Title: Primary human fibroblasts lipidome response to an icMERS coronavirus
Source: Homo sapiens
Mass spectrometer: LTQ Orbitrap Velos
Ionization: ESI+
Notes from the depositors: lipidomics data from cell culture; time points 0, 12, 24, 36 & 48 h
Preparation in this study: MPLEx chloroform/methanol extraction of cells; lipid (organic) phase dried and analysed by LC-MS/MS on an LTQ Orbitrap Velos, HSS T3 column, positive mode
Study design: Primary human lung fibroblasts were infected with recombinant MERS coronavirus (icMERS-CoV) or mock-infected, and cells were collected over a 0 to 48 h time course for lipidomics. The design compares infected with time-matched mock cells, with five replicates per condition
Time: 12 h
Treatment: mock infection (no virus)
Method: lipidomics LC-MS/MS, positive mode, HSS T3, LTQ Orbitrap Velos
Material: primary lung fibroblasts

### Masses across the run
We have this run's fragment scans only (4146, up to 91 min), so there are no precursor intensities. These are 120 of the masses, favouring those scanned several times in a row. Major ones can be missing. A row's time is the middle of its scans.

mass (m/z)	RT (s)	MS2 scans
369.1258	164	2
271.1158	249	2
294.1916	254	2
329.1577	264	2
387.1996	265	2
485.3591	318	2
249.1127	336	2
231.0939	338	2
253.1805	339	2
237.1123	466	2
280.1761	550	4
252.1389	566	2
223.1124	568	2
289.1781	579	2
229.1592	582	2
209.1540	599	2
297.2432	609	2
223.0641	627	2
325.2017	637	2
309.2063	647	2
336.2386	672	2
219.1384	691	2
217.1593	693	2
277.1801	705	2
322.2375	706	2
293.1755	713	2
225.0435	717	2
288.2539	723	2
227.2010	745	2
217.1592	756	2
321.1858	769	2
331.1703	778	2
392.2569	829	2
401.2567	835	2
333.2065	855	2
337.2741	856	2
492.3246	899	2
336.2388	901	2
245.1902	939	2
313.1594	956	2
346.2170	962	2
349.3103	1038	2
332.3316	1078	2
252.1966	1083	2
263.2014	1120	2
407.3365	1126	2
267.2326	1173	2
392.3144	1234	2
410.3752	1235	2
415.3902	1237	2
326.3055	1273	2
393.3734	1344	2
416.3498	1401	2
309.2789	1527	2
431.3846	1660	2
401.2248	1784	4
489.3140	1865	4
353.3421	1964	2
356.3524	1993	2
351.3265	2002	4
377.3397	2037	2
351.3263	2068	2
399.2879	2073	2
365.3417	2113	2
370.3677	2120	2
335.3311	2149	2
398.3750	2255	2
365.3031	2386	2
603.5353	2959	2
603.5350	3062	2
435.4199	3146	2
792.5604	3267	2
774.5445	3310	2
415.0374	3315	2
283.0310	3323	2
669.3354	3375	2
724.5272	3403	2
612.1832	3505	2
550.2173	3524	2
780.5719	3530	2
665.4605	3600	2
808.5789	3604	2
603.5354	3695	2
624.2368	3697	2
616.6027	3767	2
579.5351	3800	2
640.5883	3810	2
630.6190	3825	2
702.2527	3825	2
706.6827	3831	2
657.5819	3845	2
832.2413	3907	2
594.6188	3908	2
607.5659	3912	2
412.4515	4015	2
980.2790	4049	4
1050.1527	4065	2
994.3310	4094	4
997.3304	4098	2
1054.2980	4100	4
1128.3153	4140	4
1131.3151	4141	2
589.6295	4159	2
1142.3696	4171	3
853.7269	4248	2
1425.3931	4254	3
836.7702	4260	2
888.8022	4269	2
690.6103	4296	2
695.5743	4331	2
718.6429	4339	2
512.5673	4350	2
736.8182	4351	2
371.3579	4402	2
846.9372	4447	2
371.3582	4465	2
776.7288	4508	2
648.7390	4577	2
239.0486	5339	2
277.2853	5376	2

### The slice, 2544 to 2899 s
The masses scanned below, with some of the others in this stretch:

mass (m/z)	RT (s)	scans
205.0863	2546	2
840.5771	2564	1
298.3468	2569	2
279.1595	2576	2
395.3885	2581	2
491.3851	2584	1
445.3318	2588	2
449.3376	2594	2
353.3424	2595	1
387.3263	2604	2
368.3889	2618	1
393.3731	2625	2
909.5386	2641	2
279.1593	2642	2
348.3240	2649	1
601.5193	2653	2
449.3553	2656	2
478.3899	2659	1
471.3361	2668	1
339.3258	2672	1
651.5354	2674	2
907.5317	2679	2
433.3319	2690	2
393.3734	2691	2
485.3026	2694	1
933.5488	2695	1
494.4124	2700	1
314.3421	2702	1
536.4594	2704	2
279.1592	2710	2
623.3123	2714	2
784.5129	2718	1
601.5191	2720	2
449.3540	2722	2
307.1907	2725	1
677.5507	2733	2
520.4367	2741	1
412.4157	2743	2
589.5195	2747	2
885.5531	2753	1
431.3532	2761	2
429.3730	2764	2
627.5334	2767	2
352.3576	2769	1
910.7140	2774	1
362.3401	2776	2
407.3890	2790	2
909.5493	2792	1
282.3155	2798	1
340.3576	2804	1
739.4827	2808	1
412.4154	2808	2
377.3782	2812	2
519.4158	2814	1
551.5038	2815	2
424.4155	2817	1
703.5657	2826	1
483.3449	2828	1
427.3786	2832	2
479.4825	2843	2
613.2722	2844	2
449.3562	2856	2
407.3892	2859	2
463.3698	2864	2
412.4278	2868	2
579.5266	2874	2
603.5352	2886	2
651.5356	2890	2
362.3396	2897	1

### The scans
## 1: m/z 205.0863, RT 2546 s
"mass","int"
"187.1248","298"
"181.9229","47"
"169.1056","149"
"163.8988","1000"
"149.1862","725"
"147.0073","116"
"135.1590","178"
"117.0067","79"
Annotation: Tentative composition C12H13O3+. Some main peaks are unassigned, so the spectrum may be mixed.

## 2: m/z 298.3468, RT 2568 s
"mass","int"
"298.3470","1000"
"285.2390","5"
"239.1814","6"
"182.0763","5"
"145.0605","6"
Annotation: Tentative composition C20H44N+.

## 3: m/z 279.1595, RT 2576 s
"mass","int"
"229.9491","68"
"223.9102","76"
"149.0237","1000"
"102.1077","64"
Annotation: Likely formula C16H22O4 ([M+H]+, ion C16H23O4+). Class: Benzene and substituted derivatives.
Annotated peaks: 149.0237: C8H5O3+

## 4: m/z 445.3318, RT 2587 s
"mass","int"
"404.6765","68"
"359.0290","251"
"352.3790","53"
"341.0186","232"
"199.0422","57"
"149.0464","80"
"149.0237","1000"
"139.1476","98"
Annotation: Likely formula C28H44O4 ([M+H]+, ion C28H45O4+).
Candidates for C28H44O4 [M+H]+, with the chance of each: 0.11 CCCCCCC=CCCOC(=O)c1ccccc1C(=O)OCCCCCCCCCC (in silico) | 0.89 something else
Annotated peaks: 139.1476: C10H19+ | 149.0237: C8H5O3+

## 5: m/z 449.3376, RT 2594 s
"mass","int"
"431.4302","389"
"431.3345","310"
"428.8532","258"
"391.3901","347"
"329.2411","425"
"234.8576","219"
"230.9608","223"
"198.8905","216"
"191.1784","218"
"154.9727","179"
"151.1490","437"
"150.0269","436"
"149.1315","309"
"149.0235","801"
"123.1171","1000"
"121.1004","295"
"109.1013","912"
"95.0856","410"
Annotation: Tentative composition C26H45N2O4+.
Annotated peaks: 95.0856: C7H11+ | 109.1013: C8H13+ | 121.1004: C9H13+ | 123.1171: C9H15+ | 149.0235: C8H5O3+ | 151.1490: C11H19+

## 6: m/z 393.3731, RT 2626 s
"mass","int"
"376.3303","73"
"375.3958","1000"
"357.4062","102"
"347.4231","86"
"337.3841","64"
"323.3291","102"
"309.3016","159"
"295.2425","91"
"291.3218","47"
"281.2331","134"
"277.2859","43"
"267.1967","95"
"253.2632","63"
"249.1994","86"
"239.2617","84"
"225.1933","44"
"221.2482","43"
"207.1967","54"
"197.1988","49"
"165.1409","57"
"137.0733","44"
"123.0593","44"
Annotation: Tentative composition C26H49O2+. A better scan would help confirm this. Some main peaks are unassigned, so the spectrum may be mixed.

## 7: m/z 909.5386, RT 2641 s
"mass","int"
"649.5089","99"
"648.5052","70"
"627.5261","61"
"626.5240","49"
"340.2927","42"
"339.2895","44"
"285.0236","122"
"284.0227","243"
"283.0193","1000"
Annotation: Tentatively the lipid PI 38:5 (C47H81O13P, [M+Na]+). What was isolated is the M+2 isotope of that ion.

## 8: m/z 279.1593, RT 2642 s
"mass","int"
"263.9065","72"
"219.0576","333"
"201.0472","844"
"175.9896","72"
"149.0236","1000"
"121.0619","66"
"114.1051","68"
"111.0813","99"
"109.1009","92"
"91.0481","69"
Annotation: Composition C16H23O4+; not identified further. A better scan would help confirm this.

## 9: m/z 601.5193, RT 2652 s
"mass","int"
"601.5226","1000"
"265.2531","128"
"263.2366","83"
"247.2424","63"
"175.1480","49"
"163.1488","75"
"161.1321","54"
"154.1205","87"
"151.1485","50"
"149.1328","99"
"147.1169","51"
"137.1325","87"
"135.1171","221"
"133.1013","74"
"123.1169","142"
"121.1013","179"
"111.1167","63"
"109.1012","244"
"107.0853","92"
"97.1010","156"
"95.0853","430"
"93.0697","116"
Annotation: Likely formula C39H70O5 ([M+H-H2O]+, ion C39H69O4+).
Annotated peaks: 93.0697: C7H9+ | 95.0853: C7H11+ | 97.1010: C7H13+ | 107.0853: C8H11+ | 109.1012: C8H13+ | 111.1167: C8H15+ | 121.1013: C9H13+ | 123.1169: C9H15+ | 133.1013: C10H13+ | 135.1171: C10H15+ | 137.1325: C10H17+ | 147.1169: C11H15+ | 149.1328: C11H17+ | 151.1485: C11H19+ | 161.1321: C12H17+ | 163.1488: C12H19+ | 175.1480: C13H19+ | 247.2424: C18H31+ | 263.2366: C18H31O+ | 265.2531: C18H33O+ | 601.5226: C39H69O4+ precursor

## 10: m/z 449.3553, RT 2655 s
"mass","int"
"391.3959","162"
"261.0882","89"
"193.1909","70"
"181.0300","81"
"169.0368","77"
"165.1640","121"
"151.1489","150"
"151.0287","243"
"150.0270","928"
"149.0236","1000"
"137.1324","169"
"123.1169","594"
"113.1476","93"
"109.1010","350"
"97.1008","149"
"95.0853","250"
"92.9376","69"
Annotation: By mass alone: 165.1640 C12H21+, 151.1489 C11H19+, 137.1324 C10H17+, 123.1169 C9H15+, 109.1010 C8H13+, 97.1008 C7H13+, 95.0853 C7H11+. No formula scored well. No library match.

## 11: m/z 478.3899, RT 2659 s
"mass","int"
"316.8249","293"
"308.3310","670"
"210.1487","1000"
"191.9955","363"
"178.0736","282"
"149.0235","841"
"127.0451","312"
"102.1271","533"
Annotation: Composition C29H52NO4+; not identified further. Class: Benzene and substituted derivatives.
Annotated peaks: 149.0235: C8H5O3+ | 210.1487: C12H20NO2+ | 308.3310: C21H42N+

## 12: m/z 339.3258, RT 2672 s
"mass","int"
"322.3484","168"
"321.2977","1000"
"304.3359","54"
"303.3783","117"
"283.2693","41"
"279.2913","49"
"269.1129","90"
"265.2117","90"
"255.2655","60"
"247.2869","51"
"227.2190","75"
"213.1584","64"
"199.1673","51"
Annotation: Composition C22H43O2+; not identified further. A better scan would help confirm this. Some main peaks are unassigned, so the spectrum may be mixed.

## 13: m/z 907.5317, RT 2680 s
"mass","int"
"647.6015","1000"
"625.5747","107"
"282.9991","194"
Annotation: Composition C47H81NaO13P+; not identified further. A better scan would help confirm this.

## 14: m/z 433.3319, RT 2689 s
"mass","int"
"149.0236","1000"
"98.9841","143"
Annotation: Tentative composition C27H45O4+.
Candidates for C27H44O4 [M+H]+, with the chance of each: 0.16 2-O-decyl 1-O-nonyl benzene-1,2-dicarboxylate, CCCCCCCCCCOC(=O)c1ccccc1C(=O)OCCCCCCCCC | 0.84 something else
Annotated peaks: 149.0236: C8H5O3+

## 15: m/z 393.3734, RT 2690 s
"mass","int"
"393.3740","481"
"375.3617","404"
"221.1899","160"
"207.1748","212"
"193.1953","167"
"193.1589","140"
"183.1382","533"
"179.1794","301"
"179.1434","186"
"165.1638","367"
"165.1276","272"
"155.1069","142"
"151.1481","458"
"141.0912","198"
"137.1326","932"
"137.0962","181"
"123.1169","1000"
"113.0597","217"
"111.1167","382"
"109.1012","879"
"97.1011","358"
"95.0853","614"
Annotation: Tentative composition C26H49O2+.
Annotated peaks: 95.0853: C7H11+ | 97.1011: C7H13+ | 109.1012: C8H13+ | 111.1167: C8H15+ | 113.0597: C6H9O2+ | 123.1169: C9H15+ | 137.0962: C9H13O+ | 137.1326: C10H17+ | 141.0912: C8H13O2+ | 151.1481: C11H19+ | 155.1069: C9H15O2+ | 165.1276: C11H17O+ | 165.1638: C12H21+ | 179.1434: C12H19O+ | 179.1794: C13H23+ | 183.1382: C11H19O2+ | 193.1589: C13H21O+ | 193.1953: C14H25+ | 207.1748: C14H23O+ | 221.1899: C15H25O+ | 375.3617: C26H47O+ (loss of H2O) | 393.3740: C26H49O2+ precursor

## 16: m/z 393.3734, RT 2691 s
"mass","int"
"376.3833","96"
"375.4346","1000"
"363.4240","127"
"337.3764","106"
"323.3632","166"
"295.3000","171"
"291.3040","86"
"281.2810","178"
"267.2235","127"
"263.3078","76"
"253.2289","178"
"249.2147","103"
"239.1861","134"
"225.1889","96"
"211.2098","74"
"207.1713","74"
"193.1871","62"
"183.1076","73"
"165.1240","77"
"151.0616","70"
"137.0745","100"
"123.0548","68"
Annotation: Tentative composition C26H49O2+. A better scan would help confirm this. Some main peaks are unassigned, so the spectrum may be mixed.

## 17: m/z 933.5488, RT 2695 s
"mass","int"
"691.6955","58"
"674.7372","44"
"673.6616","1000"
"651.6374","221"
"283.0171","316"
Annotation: Tentative composition C49H83NaO13P+. Some main peaks are unassigned, so the spectrum may be mixed.

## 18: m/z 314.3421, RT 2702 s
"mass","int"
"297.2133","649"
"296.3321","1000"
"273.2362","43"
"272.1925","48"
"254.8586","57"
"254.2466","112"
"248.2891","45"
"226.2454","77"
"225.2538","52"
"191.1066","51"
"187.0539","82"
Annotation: Composition C20H44NO+; not identified further.
Annotated peaks: 296.3321: C20H42N+ (loss of H2O)

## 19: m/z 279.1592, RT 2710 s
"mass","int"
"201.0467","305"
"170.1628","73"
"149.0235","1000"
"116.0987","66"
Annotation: Likely formula C16H22O4 ([M+H]+, ion C16H23O4+). Class: Benzene and substituted derivatives.
Annotated peaks: 149.0235: C8H5O3+

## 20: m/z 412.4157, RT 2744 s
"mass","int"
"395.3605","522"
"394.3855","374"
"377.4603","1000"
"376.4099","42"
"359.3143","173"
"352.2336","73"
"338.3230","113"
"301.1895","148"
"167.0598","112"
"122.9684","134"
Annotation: Tentative composition C26H54NO2+. Some main peaks are unassigned, so the spectrum may be mixed.

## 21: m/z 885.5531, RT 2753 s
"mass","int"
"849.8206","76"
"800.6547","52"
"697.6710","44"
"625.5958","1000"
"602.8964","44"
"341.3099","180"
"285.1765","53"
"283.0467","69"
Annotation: Tentative composition C47H82O13P+. This ion alone may not settle the call.

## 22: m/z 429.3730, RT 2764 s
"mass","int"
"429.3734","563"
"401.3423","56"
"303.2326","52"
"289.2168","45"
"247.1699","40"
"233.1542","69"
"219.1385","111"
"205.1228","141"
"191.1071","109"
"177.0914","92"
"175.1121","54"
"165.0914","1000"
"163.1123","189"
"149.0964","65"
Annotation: Composition C29H49O2+; not identified further.
Annotated peaks: 149.0964: C10H13O+ | 163.1123: C11H15O+ | 165.0914: C10H13O2+ | 175.1121: C12H15O+ | 177.0914: C11H13O2+ | 191.1071: C12H15O2+ | 205.1228: C13H17O2+ | 219.1385: C14H19O2+ | 233.1542: C15H21O2+ | 247.1699: C16H23O2+ | 289.2168: C19H29O2+ | 303.2326: C20H31O2+ | 401.3423: C27H45O2+ (loss of C2H4) | 429.3734: C29H49O2+ precursor

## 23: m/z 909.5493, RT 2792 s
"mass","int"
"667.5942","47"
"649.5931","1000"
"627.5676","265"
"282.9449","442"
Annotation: Likely formula C47H83O13P ([M+Na]+, ion C47H83NaO13P+). A better scan would help confirm this.
Annotated peaks: 627.5676: C40H76NaO3+

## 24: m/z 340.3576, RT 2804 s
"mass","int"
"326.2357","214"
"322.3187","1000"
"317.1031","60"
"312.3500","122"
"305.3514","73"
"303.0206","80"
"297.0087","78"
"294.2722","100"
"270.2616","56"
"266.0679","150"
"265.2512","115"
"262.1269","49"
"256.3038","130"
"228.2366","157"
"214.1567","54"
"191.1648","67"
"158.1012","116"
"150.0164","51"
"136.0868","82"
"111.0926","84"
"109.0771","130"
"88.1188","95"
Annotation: Tentative composition C22H46NO+. A better scan would help confirm this. Some main peaks are unassigned, so the spectrum may be mixed.

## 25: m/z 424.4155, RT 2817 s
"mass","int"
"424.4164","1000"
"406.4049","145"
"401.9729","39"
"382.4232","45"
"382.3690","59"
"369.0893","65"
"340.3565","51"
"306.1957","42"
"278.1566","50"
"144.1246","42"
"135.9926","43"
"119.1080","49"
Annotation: Tentative composition C27H54NO2+.

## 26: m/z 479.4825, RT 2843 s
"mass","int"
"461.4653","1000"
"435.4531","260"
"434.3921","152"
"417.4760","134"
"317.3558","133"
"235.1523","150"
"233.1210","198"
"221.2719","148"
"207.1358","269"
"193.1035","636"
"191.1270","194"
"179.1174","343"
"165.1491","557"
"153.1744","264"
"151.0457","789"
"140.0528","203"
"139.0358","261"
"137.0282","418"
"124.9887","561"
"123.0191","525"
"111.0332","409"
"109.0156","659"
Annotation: By mass alone: 123.0191 C5H3N2O2+. No formula scored well. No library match.

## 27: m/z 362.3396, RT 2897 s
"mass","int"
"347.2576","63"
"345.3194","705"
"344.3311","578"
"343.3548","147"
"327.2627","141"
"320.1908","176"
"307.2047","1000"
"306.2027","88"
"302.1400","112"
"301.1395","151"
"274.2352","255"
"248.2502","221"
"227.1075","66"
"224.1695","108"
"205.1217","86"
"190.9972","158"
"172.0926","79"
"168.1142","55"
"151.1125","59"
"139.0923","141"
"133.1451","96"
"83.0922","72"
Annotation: By mass alone: 151.1125 C10H15O+, 133.1451 C5H17N4+. No formula scored well. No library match.

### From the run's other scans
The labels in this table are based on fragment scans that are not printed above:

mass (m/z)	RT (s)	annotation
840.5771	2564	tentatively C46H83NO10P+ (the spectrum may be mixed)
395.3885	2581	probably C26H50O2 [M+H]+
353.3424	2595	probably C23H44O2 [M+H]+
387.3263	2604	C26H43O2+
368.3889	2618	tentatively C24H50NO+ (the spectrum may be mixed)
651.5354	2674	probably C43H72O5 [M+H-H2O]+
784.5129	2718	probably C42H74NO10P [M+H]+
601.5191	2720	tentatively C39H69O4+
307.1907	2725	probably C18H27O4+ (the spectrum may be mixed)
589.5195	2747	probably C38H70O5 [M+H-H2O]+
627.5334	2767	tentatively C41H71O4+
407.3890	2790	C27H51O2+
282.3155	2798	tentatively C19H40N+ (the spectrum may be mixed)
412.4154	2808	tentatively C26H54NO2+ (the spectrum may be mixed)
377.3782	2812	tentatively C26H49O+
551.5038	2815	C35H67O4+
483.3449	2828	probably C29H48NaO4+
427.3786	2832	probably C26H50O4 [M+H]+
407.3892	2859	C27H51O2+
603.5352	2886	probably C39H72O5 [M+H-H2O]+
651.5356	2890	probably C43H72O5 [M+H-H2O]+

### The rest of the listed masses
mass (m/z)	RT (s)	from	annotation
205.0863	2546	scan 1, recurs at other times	tentatively C12H13O3+ (the spectrum may be mixed) (perhaps background, or a peak's tail)
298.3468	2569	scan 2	tentatively C20H44N+
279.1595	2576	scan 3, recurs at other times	probably C16H22O4 [M+H]+ (perhaps background, or a peak's tail)
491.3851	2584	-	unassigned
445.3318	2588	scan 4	probably C28H44O4 [M+H]+
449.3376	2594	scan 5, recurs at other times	tentatively C26H45N2O4+ (perhaps background, or a peak's tail)
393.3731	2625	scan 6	tentatively C26H49O2+ (the spectrum may be mixed)
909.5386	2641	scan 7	perhaps an isotope peak of C47H81NaO13P+
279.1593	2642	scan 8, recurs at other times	probably C16H23O4+ (perhaps background, or a peak's tail)
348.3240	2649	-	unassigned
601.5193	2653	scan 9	probably C39H70O5 [M+H-H2O]+
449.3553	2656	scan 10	unassigned
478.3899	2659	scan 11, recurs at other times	C29H52NO4+ (perhaps background, or a peak's tail)
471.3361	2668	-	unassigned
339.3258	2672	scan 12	probably C22H43O2+ (the spectrum may be mixed)
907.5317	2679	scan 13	probably C47H81NaO13P+
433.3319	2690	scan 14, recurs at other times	tentatively C27H45O4+ (perhaps background, or a peak's tail)
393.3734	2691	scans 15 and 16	tentatively C26H49O2+
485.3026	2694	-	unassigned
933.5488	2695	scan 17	tentatively C49H83NaO13P+ (the spectrum may be mixed)
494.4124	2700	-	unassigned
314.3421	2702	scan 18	C20H44NO+
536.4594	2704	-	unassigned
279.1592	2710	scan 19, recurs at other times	probably C16H22O4 [M+H]+ (perhaps background, or a peak's tail)
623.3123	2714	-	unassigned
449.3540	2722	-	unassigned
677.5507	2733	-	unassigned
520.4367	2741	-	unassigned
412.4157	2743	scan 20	tentatively C26H54NO2+ (the spectrum may be mixed)
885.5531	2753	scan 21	tentatively C47H82O13P+
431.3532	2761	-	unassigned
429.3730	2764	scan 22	C29H49O2+
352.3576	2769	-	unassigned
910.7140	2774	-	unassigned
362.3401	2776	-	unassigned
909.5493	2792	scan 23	probably C47H83O13P [M+Na]+
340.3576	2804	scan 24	tentatively C22H46NO+ (the spectrum may be mixed)
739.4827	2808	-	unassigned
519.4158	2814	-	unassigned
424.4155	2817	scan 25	tentatively C27H54NO2+
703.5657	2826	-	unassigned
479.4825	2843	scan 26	unassigned
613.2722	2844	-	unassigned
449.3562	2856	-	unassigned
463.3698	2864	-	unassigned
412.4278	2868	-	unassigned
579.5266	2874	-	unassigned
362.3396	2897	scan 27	unassigned